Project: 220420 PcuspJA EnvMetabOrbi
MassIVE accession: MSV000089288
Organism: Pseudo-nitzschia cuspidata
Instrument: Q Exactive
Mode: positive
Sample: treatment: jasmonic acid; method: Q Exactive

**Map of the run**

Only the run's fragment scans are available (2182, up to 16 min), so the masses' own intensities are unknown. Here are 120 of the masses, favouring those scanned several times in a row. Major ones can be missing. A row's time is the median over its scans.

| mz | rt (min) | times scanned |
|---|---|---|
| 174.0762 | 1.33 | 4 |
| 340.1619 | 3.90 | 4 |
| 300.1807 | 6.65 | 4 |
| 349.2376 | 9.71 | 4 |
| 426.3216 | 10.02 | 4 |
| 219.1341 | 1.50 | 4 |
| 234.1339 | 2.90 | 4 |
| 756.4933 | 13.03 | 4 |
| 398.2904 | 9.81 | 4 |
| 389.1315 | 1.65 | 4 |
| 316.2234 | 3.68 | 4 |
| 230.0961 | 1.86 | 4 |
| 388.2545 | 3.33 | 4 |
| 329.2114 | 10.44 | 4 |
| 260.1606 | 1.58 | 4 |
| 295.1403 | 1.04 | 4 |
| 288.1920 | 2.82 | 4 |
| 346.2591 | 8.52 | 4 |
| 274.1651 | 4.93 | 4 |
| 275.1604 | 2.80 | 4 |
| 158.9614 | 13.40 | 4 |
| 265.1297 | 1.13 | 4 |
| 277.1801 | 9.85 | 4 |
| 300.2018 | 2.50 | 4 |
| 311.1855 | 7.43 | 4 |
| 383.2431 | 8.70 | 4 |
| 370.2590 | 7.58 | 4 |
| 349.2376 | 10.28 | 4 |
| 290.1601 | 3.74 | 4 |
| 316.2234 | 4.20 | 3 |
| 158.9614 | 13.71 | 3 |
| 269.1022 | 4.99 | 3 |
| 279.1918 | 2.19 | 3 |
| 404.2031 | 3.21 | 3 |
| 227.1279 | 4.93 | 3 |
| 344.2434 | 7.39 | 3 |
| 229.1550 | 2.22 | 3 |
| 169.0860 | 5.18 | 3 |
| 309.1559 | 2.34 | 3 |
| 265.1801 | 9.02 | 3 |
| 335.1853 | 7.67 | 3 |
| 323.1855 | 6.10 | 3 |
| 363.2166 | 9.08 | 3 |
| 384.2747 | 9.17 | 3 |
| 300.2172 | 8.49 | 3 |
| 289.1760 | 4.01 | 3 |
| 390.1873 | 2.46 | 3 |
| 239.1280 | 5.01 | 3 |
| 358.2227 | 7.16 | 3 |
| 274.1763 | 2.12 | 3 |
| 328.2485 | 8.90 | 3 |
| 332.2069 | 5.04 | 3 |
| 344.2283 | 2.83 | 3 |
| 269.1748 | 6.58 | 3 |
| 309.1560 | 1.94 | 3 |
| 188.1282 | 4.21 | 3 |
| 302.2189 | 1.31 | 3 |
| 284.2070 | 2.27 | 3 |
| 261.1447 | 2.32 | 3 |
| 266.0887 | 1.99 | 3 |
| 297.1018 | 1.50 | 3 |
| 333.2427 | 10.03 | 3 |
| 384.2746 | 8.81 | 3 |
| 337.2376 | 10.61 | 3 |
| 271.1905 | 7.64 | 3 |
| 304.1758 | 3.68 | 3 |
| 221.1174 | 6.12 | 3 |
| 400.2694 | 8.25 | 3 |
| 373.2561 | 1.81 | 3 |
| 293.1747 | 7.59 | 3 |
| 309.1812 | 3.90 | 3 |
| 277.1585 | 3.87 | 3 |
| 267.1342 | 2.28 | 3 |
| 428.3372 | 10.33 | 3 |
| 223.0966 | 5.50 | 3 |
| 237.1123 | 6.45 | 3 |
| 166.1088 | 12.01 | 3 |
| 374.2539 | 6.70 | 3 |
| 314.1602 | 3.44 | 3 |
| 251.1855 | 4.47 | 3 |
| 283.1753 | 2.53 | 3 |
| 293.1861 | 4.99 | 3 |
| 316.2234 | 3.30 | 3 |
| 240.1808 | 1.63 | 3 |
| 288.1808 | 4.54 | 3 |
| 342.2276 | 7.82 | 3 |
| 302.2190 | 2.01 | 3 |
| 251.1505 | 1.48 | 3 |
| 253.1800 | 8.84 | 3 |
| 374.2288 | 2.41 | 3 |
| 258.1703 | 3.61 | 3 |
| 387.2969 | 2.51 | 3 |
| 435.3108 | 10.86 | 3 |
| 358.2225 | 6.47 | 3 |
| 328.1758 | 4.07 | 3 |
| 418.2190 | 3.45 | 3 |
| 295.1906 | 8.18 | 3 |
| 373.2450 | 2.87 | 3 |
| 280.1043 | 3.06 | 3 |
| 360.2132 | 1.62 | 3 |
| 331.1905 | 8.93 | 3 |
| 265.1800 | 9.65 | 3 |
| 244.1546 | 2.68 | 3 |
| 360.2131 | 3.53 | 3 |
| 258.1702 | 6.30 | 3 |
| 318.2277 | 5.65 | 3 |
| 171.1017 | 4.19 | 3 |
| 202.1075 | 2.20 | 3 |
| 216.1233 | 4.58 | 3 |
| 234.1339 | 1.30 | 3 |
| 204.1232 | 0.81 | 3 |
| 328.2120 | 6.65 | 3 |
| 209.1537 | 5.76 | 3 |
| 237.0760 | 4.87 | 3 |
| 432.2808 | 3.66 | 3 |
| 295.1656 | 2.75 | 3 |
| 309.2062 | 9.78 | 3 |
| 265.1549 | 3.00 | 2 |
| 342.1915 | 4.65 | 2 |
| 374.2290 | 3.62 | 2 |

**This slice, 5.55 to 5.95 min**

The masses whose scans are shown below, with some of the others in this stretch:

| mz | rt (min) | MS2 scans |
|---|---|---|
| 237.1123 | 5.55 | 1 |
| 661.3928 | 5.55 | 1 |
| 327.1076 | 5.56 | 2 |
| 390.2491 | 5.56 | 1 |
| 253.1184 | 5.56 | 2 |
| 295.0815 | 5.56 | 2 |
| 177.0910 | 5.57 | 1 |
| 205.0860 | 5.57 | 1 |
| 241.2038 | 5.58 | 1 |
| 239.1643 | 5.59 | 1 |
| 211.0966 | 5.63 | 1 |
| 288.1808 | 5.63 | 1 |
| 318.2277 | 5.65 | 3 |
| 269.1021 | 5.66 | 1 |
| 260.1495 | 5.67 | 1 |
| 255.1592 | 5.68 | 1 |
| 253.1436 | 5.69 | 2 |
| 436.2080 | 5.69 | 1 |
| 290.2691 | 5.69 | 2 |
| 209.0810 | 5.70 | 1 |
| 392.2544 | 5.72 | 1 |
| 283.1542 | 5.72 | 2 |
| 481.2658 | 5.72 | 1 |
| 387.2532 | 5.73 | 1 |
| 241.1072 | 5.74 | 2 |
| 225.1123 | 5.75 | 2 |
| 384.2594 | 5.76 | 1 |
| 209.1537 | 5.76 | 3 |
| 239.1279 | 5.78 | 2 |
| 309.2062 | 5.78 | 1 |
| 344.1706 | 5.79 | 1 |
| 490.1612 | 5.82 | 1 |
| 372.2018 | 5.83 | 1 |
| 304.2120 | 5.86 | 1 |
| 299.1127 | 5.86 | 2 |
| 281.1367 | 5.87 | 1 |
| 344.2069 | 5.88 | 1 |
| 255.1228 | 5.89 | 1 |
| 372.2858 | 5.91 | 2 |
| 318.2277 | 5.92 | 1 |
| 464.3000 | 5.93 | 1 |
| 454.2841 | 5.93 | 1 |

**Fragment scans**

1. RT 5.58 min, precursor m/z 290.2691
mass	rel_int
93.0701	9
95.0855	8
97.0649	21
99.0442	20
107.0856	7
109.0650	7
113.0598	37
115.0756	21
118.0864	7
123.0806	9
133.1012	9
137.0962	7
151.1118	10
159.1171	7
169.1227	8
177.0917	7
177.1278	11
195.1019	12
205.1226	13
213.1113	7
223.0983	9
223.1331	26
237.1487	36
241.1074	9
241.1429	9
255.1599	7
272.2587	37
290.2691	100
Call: Tentative composition C16H36NO3+. Confidence 0.57.
Peaks: 290.2691 = C16H36NO3+ precursor; 272.2587 = C16H34NO2+; 151.1118 = C10H15O+; 118.0864 = C5H12NO2+; 115.0756 = C6H11O2+; 113.0598 = C6H9O2+; 109.0650 = C7H9O+; 107.0856 = C8H11+; 99.0442 = C5H7O2+; 97.0649 = C6H9O+; 95.0855 = C7H11+; 93.0701 = C7H9+

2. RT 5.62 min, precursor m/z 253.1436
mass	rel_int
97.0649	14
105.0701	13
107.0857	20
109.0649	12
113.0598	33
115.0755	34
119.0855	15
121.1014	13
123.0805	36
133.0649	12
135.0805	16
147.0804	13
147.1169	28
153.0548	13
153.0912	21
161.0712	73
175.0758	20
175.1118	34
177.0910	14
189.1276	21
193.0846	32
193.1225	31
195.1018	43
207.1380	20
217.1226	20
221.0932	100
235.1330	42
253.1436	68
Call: Composition C14H21O4+; not identified further. Confidence 1.00.
Peaks: 253.1436 = C14H21O4+ precursor; 235.1330 = C14H19O3+; 217.1226 = C14H17O2+; 207.1380 = C13H19O2+; 195.1018 = C11H15O3+; 193.1225 = C12H17O2+; 189.1276 = C13H17O+; 177.0910 = C11H13O2+; 175.1118 = C12H15O+; 175.0758 = C11H11O2+; 153.0912 = C9H13O2+; 153.0548 = C8H9O3+; 147.1169 = C11H15+; 147.0804 = C10H11O+; 135.0805 = C9H11O+; 133.0649 = C9H9O+; 119.0855 = C9H11+; 115.0755 = C6H11O2+; 113.0598 = C6H9O2+; 109.0649 = C7H9O+; 107.0857 = C8H11+; 105.0701 = C8H9+; 97.0649 = C6H9O+

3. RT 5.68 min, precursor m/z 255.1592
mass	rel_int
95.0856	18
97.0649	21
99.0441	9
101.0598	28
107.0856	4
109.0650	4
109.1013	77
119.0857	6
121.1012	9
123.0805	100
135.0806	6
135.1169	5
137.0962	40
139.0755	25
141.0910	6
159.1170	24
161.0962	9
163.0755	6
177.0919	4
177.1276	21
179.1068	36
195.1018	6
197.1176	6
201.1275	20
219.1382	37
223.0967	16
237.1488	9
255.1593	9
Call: Ion C14H23O4+, likely [M+H]+ of C14H22O4; structure open. Confidence 0.83.
Peaks: 255.1593 = C14H23O4+ precursor; 237.1488 = C14H21O3+; 219.1382 = C14H19O2+; 201.1275 = C14H17O+; 197.1176 = C11H17O3+; 195.1018 = C11H15O3+; 179.1068 = C11H15O2+; 177.1276 = C12H17O+; 161.0962 = C11H13O+; 159.1170 = C12H15+; 141.0910 = C8H13O2+; 139.0755 = C8H11O2+; 135.1169 = C10H15+; 135.0806 = C9H11O+; 119.0857 = C9H11+; 109.1013 = C8H13+; 107.0856 = C8H11+; 101.0598 = C5H9O2+; 99.0441 = C5H7O2+; 97.0649 = C6H9O+; 95.0856 = C7H11+

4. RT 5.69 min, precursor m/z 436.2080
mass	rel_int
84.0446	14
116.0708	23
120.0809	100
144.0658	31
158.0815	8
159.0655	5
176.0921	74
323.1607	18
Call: Ion C21H30N3O7+, likely [M+H]+ of C21H29N3O7; structure open. Confidence 1.00.
Candidates for C21H29N3O7 [M+H]+, with the chance of each: COC(=O)CCC(NC(=O)C(Cc1ccccc1)NC(=O)C(C)NC(C)=O)C(=O)OC (in silico) 17%; none of these 83%
Peaks: 323.1607 = C16H23N2O5+; 176.0921 = C7H14NO4+; 159.0655 = C7H11O4+; 158.0815 = C7H12NO3+; 144.0658 = C6H10NO3+; 120.0809 = C8H10N+; 116.0708 = C5H10NO2+; 84.0446 = C4H6NO+

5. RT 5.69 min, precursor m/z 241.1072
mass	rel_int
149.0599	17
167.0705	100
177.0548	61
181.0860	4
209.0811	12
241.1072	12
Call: Ion C12H17O5+, likely [M+H]+ of C12H16O5; structure open. Confidence 0.86.
Peaks: 241.1072 = C12H17O5+ precursor; 209.0811 = C11H13O4+; 177.0548 = C10H9O3+; 167.0705 = C9H11O3+; 149.0599 = C9H9O2+

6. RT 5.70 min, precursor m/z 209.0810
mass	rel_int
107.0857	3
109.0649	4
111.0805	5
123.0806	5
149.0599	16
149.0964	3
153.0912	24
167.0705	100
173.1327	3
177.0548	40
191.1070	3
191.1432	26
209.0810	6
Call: Composition C11H13O4+; not identified further. Confidence 1.00.
Peaks: 209.0810 = C11H13O4+ precursor; 177.0548 = C10H9O3+; 167.0705 = C9H11O3+; 153.0912 = C9H13O2+; 149.0599 = C9H9O2+; 111.0805 = C7H11O+

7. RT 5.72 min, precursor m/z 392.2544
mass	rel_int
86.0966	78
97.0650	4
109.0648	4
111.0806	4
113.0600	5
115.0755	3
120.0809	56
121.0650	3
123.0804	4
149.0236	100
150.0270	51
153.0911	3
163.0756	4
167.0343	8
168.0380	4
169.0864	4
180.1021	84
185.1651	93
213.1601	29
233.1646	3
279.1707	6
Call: Ion C21H34N3O4+, likely [M+H]+ of C21H33N3O4; structure open. Confidence 0.95. Likely class: Polypeptides.
Peaks: 279.1707 = C15H23N2O3+; 213.1601 = C11H21N2O2+; 185.1651 = C10H21N2O+; 180.1021 = C10H14NO2+; 169.0864 = C9H13O3+; 167.0343 = C8H7O4+; 149.0236 = C8H5O3+; 120.0809 = C8H10N+; 113.0600 = C6H9O2+; 86.0966 = C5H12N+

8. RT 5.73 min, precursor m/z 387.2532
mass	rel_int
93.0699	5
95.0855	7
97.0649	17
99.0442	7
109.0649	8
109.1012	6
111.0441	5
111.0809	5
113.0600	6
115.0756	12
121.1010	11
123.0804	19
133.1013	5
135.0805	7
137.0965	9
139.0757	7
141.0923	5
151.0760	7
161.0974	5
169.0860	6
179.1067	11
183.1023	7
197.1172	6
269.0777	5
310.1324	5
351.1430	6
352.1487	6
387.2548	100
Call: Composition C24H35O4+; not identified further. Confidence 1.00.
Candidates for C24H34O4 [M+H]+, with the chance of each: Medroxyprogesterone acetate, CC(=O)OC1(C(C)=O)CCC2C3CC(C)C4=CC(=O)CCC4(C)C3CCC21C 16%; CC1C=C(CCCCCCC#CCCCCCCC2=CC(C)OC2=O)C(=O)O1 8%; CC(=O)OCC(=O)C1CCC2C3CC(C)C4=CC(=O)CCC4(C)C3CCC12C 5%; Proligestone, CCC1OC2(C(C)=O)CCC3(O1)C1CCC4=CC(=O)CCC4(C)C1CCC23C 4%; none of these 67%
Peaks: 387.2548 = C24H35O4+ precursor; 197.1172 = C11H17O3+; 183.1023 = C10H15O3+; 179.1067 = C11H15O2+; 169.0860 = C9H13O3+; 151.0760 = C9H11O2+; 139.0757 = C8H11O2+; 135.0805 = C9H11O+; 115.0756 = C6H11O2+; 113.0600 = C6H9O2+; 111.0809 = C7H11O+; 111.0441 = C6H7O2+; 109.1012 = C8H13+; 109.0649 = C7H9O+; 99.0442 = C5H7O2+; 97.0649 = C6H9O+; 95.0855 = C7H11+; 93.0699 = C7H9+

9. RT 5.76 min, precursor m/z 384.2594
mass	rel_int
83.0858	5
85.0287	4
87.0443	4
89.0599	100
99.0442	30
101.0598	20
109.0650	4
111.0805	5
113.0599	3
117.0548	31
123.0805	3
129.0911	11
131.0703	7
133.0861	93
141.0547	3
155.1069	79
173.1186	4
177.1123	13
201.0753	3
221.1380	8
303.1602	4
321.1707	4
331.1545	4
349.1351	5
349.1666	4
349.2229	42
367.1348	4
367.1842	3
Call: Ion C17H38NO8+, likely [M+NH4]+ of C17H34O8; structure open. Confidence 0.98.
Peaks: 349.2229 = C17H33O7+; 221.1380 = C10H21O5+; 177.1123 = C8H17O4+; 155.1069 = C9H15O2+; 131.0703 = C6H11O3+; 129.0911 = C7H13O2+; 117.0548 = C5H9O3+; 111.0805 = C7H11O+; 109.0650 = C7H9O+; 101.0598 = C5H9O2+; 99.0442 = C5H7O2+; 89.0599 = C4H9O2+; 83.0858 = C6H11+

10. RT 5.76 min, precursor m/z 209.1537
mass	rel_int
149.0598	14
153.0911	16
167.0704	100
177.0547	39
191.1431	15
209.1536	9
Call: Tentative composition C13H21O2+. Some main peaks are unassigned, so the spectrum may be mixed.

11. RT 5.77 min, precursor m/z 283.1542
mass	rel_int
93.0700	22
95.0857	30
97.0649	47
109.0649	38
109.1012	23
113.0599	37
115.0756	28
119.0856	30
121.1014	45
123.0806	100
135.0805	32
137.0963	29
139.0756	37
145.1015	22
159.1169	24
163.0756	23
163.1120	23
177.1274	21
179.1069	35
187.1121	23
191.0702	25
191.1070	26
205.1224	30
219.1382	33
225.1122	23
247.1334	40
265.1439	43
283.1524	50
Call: Composition C15H23O5+; not identified further. Confidence 1.00.
Peaks: 283.1524 = C15H23O5+ precursor; 265.1439 = C15H21O4+; 247.1334 = C15H19O3+; 225.1122 = C12H17O4+; 219.1382 = C14H19O2+; 205.1224 = C13H17O2+; 191.1070 = C12H15O2+; 187.1121 = C13H15O+; 179.1069 = C11H15O2+; 177.1274 = C12H17O+; 163.1120 = C11H15O+; 163.0756 = C10H11O2+; 159.1169 = C12H15+; 145.1015 = C11H13+; 139.0756 = C8H11O2+; 135.0805 = C9H11O+; 119.0856 = C9H11+; 115.0756 = C6H11O2+; 113.0599 = C6H9O2+; 109.1012 = C8H13+; 109.0649 = C7H9O+; 97.0649 = C6H9O+; 95.0857 = C7H11+; 93.0700 = C7H9+

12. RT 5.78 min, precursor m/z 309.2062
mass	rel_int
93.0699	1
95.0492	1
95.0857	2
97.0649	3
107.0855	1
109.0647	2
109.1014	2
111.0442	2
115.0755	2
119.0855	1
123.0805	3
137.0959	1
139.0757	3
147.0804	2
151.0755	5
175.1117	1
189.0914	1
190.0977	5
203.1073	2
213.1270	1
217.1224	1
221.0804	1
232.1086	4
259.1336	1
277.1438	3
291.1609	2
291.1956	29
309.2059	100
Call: Composition C18H29O4+; not identified further. Confidence 0.92.
Peaks: 309.2059 = C18H29O4+ precursor; 291.1956 = C18H27O3+; 213.1270 = C15H17O+; 175.1117 = C12H15O+; 151.0755 = C9H11O2+; 147.0804 = C10H11O+; 139.0757 = C8H11O2+; 119.0855 = C9H11+; 115.0755 = C6H11O2+; 111.0442 = C6H7O2+; 109.1014 = C8H13+; 109.0647 = C7H9O+; 107.0855 = C8H11+; 97.0649 = C6H9O+; 95.0857 = C7H11+; 95.0492 = C6H7O+; 93.0699 = C7H9+

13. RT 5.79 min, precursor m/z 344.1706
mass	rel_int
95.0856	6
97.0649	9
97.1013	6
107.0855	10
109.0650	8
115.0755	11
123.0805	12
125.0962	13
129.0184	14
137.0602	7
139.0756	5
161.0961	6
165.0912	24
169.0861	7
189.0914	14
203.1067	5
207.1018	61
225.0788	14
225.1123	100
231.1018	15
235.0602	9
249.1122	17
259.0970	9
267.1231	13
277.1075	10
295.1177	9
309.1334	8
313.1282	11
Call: Composition C16H26NO7+; not identified further. Confidence 1.00.
Peaks: 313.1282 = C15H21O7+; 309.1334 = C16H21O6+; 295.1177 = C15H19O6+; 277.1075 = C15H17O5+; 267.1231 = C14H19O5+; 259.0970 = C15H15O4+; 249.1122 = C14H17O4+; 231.1018 = C14H15O3+; 225.1123 = C12H17O4+; 225.0788 = C14H11NO2+•; 207.1018 = C12H15O3+; 203.1067 = C13H15O2+; 189.0914 = C12H13O2+; 169.0861 = C9H13O3+; 165.0912 = C10H13O2+; 161.0961 = C11H13O+; 139.0756 = C8H11O2+; 137.0602 = C8H9O2+; 129.0184 = C5H5O4+; 125.0962 = C8H13O+; 115.0755 = C6H11O2+; 109.0650 = C7H9O+; 107.0855 = C8H11+; 97.1013 = C7H13+; 97.0649 = C6H9O+; 95.0856 = C7H11+

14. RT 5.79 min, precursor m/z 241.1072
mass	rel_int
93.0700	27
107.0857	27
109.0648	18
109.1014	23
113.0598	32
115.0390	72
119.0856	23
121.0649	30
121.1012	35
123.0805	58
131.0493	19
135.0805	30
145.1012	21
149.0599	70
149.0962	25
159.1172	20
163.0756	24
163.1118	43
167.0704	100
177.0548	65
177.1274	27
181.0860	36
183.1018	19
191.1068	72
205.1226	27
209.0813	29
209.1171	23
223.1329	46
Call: Ion C12H17O5+, likely [M+H]+ of C12H16O5; structure open. Confidence 0.83.
Candidates for C12H16O5 [M+H]+, with the chance of each: COC(=O)C1=COC(OC)C2C(CO)=CCC12 37%; Papyracillic acid methyl Acetal, C=C1C(C)C(C)(OC)OC12OC(=O)C=C2OC 15%; COC(=O)C1=COC(OC)C2C(C)C(=O)CC12 7%; COC(=O)C=CC1CCC(C=CC(=O)OC)O1 4%; none of these 37%
Peaks: 209.0813 = C11H13O4+; 183.1018 = C10H15O3+; 181.0860 = C10H13O3+; 177.0548 = C10H9O3+; 167.0704 = C9H11O3+; 163.1118 = C11H15O+; 163.0756 = C10H11O2+; 149.0962 = C10H13O+; 149.0599 = C9H9O2+; 145.1012 = C11H13+; 135.0805 = C9H11O+; 131.0493 = C9H7O+; 121.0649 = C8H9O+; 119.0856 = C9H11+; 115.0390 = C5H7O3+; 113.0598 = C6H9O2+; 109.1014 = C8H13+; 109.0648 = C7H9O+; 107.0857 = C8H11+; 93.0700 = C7H9+

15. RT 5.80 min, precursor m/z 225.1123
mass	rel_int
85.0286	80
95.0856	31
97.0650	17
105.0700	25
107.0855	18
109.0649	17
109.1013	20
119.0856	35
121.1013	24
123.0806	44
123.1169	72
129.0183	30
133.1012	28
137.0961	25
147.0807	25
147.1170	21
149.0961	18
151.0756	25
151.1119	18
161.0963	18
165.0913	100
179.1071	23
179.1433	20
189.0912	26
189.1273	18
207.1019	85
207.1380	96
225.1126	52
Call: Ion C12H17O4+, likely [M+H]+ of C12H16O4; structure open. Confidence 0.83.
Peaks: 225.1126 = C12H17O4+ precursor; 207.1019 = C12H15O3+; 189.0912 = C12H13O2+; 179.1071 = C11H15O2+; 165.0913 = C10H13O2+; 161.0963 = C11H13O+; 151.1119 = C10H15O+; 151.0756 = C9H11O2+; 149.0961 = C10H13O+; 147.1170 = C11H15+; 147.0807 = C10H11O+; 129.0183 = C5H5O4+; 123.1169 = C9H15+; 119.0856 = C9H11+; 109.1013 = C8H13+; 109.0649 = C7H9O+; 107.0855 = C8H11+; 105.0700 = C8H9+; 97.0650 = C6H9O+; 95.0856 = C7H11+; 85.0286 = C4H5O2+

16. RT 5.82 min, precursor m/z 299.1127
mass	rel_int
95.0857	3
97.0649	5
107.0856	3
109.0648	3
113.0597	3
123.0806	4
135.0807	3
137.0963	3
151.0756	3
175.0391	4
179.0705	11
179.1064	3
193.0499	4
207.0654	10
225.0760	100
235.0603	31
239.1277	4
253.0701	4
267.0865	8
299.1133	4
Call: Ion C14H19O7+, likely [M+H]+ of C14H18O7; structure open. Confidence 0.95.
Peaks: 299.1133 = C14H19O7+ precursor; 267.0865 = C13H15O6+; 235.0603 = C12H11O5+; 225.0760 = C11H13O5+; 207.0654 = C11H11O4+; 179.0705 = C10H11O3+; 97.0649 = C6H9O+

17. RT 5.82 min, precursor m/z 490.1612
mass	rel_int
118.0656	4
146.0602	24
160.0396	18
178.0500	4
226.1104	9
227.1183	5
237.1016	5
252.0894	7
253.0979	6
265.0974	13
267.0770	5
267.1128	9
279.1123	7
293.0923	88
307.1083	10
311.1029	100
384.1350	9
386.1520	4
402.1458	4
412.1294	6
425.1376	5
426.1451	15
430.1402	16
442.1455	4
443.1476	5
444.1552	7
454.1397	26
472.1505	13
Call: Ion C26H24N3O7+, likely [M+H]+ of C26H23N3O7; structure open. Confidence 0.97. Likely class: Benzene and substituted derivatives.
Peaks: 472.1505 = C26H22N3O6+; 454.1397 = C26H20N3O5+; 444.1552 = C25H22N3O5+; 430.1402 = C24H20N3O5+; 426.1451 = C25H20N3O4+; 412.1294 = C24H18N3O4+; 402.1458 = C23H20N3O4+; 384.1350 = C23H18N3O3+; 311.1029 = C17H15N2O4+; 307.1083 = C18H15N2O3+; 293.0923 = C17H13N2O3+; 279.1123 = C17H15N2O2+; 267.1128 = C16H15N2O2+; 267.0770 = C15H11N2O3+; 265.0974 = C16H13N2O2+; 253.0979 = C15H13N2O2+; 237.1016 = C15H13N2O+; 227.1183 = C14H15N2O+; 178.0500 = C9H8NO3+; 160.0396 = C9H6NO2+; 146.0602 = C9H8NO+; 118.0656 = C8H8N+

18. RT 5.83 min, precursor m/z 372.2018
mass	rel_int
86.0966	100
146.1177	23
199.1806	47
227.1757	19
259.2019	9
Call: Composition C18H30NO7+; not identified further. This scan alone may not settle the call. Confidence 0.98.

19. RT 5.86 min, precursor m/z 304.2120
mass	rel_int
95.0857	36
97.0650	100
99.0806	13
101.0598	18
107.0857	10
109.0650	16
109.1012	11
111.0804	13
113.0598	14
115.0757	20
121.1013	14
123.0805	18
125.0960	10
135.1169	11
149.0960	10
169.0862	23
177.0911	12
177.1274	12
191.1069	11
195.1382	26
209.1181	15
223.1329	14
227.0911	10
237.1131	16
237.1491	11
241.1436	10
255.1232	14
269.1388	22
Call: Tentative composition C15H30NO5+. Confidence 0.82.
Peaks: 241.1436 = C13H21O4+; 237.1491 = C14H21O3+; 223.1329 = C13H19O3+; 209.1181 = C12H17O3+; 195.1382 = C12H19O2+; 191.1069 = C12H15O2+; 177.1274 = C12H17O+; 149.0960 = C10H13O+; 135.1169 = C10H15+; 125.0960 = C8H13O+; 115.0757 = C6H11O2+; 113.0598 = C6H9O2+; 111.0804 = C7H11O+; 109.1012 = C8H13+; 109.0650 = C7H9O+; 107.0857 = C8H11+; 101.0598 = C5H9O2+; 99.0806 = C6H11O+; 97.0650 = C6H9O+; 95.0857 = C7H11+

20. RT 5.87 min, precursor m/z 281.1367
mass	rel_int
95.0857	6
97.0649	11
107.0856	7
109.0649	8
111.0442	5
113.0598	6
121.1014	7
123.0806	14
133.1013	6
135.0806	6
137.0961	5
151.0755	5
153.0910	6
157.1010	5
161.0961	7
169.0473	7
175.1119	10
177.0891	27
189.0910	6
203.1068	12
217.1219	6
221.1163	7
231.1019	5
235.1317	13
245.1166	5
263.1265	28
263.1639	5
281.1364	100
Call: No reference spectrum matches. Candidate ion formulas, none certain: C13H22NaO5+, score 0.20. Mass differences fit H2O to 263.1265, 2 H2O to 245.1166, CH2O2 to 235.1317, C2H4O2 to 221.1163. Small ions: 157.1010 C12H13+, 153.0910 C9H13O2+, 151.0755 C9H11O2+, 135.0806 C9H11O+, 113.0598 C6H9O2+, 111.0442 C6H7O2+, 109.0649 C7H9O+, 107.0856 C8H11+, 97.0649 C6H9O+, 95.0857 C7H11+.

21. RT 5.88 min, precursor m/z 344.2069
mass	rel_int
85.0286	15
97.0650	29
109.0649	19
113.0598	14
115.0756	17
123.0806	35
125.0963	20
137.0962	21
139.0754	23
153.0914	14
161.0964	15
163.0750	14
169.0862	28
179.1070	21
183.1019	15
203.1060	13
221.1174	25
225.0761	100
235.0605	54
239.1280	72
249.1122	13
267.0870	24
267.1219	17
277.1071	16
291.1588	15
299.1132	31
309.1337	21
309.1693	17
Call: Ion C17H30NO6+, likely [M+NH4]+ of C17H26O6; structure open. This scan alone may not settle the call. Confidence 0.73.
Peaks: 309.1693 = C17H25O5+; 291.1588 = C17H23O4+; 249.1122 = C14H17O4+; 239.1280 = C13H19O4+; 183.1019 = C10H15O3+; 179.1070 = C11H15O2+; 169.0862 = C9H13O3+; 163.0750 = C10H11O2+; 161.0964 = C11H13O+; 153.0914 = C9H13O2+; 139.0754 = C8H11O2+; 125.0963 = C8H13O+; 115.0756 = C6H11O2+; 113.0598 = C6H9O2+; 109.0649 = C7H9O+; 97.0650 = C6H9O+; 85.0286 = C4H5O2+

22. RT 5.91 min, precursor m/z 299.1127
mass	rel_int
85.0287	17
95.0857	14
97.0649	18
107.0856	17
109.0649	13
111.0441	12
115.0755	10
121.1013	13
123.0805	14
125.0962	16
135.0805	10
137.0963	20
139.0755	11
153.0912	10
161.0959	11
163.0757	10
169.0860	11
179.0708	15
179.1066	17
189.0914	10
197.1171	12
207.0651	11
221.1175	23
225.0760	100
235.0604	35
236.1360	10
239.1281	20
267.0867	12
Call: Composition C14H19O7+; not identified further. Confidence 0.97.
Peaks: 267.0867 = C13H15O6+; 235.0604 = C12H11O5+; 225.0760 = C11H13O5+; 221.1175 = C13H17O3+; 207.0651 = C11H11O4+; 197.1171 = C11H17O3+; 189.0914 = C12H13O2+; 179.1066 = C11H15O2+; 179.0708 = C10H11O3+; 169.0860 = C9H13O3+; 163.0757 = C10H11O2+; 161.0959 = C11H13O+; 153.0912 = C9H13O2+; 139.0755 = C8H11O2+; 135.0805 = C9H11O+; 125.0962 = C8H13O+; 115.0755 = C6H11O2+; 111.0441 = C6H7O2+; 109.0649 = C7H9O+; 107.0856 = C8H11+; 97.0649 = C6H9O+; 95.0857 = C7H11+; 85.0287 = C4H5O2+

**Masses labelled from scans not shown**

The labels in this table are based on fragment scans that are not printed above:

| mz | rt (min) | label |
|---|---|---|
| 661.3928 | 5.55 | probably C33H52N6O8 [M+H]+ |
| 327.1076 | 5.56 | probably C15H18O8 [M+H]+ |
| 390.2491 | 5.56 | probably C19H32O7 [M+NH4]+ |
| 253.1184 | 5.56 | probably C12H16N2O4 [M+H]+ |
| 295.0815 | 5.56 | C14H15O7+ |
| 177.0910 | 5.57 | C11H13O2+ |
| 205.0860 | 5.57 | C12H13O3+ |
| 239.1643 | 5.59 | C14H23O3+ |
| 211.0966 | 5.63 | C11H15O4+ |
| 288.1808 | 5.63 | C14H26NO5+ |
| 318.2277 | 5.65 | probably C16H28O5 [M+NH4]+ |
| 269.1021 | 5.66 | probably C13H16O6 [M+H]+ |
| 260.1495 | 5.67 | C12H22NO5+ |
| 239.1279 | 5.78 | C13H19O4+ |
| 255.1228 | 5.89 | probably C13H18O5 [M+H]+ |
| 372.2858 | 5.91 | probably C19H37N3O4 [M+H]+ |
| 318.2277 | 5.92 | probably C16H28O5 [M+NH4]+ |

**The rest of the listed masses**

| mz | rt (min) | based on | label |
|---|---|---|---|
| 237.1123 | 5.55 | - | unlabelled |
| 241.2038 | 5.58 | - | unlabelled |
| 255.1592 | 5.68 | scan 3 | probably C14H22O4 [M+H]+ |
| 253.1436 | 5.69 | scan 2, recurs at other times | C14H21O4+ (perhaps background, or a peak's tail) |
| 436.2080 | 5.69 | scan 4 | probably C21H29N3O7 [M+H]+ |
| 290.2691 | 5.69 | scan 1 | tentatively C16H36NO3+ |
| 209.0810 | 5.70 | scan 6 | C11H13O4+ |
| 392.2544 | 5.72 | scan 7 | probably C21H33N3O4 [M+H]+ |
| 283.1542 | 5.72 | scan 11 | C15H23O5+ |
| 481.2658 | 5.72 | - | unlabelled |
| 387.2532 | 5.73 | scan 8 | C24H35O4+ |
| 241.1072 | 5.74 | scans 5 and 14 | probably C12H16O5 [M+H]+ |
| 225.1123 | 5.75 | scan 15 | probably C12H16O4 [M+H]+ |
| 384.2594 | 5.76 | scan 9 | probably C17H34O8 [M+NH4]+ |
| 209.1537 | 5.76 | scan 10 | tentatively C13H21O2+ (the spectrum may be mixed) |
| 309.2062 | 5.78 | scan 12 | C18H29O4+ |
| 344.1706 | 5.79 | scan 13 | C16H26NO7+ |
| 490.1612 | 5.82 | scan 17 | probably C26H23N3O7 [M+H]+ |
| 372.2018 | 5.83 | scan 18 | probably C18H30NO7+ |
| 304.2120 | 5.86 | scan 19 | tentatively C15H30NO5+ |
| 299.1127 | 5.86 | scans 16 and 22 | probably C14H18O7 [M+H]+ |
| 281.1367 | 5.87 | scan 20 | unlabelled |
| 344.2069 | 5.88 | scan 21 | probably C17H26O6 [M+NH4]+ |
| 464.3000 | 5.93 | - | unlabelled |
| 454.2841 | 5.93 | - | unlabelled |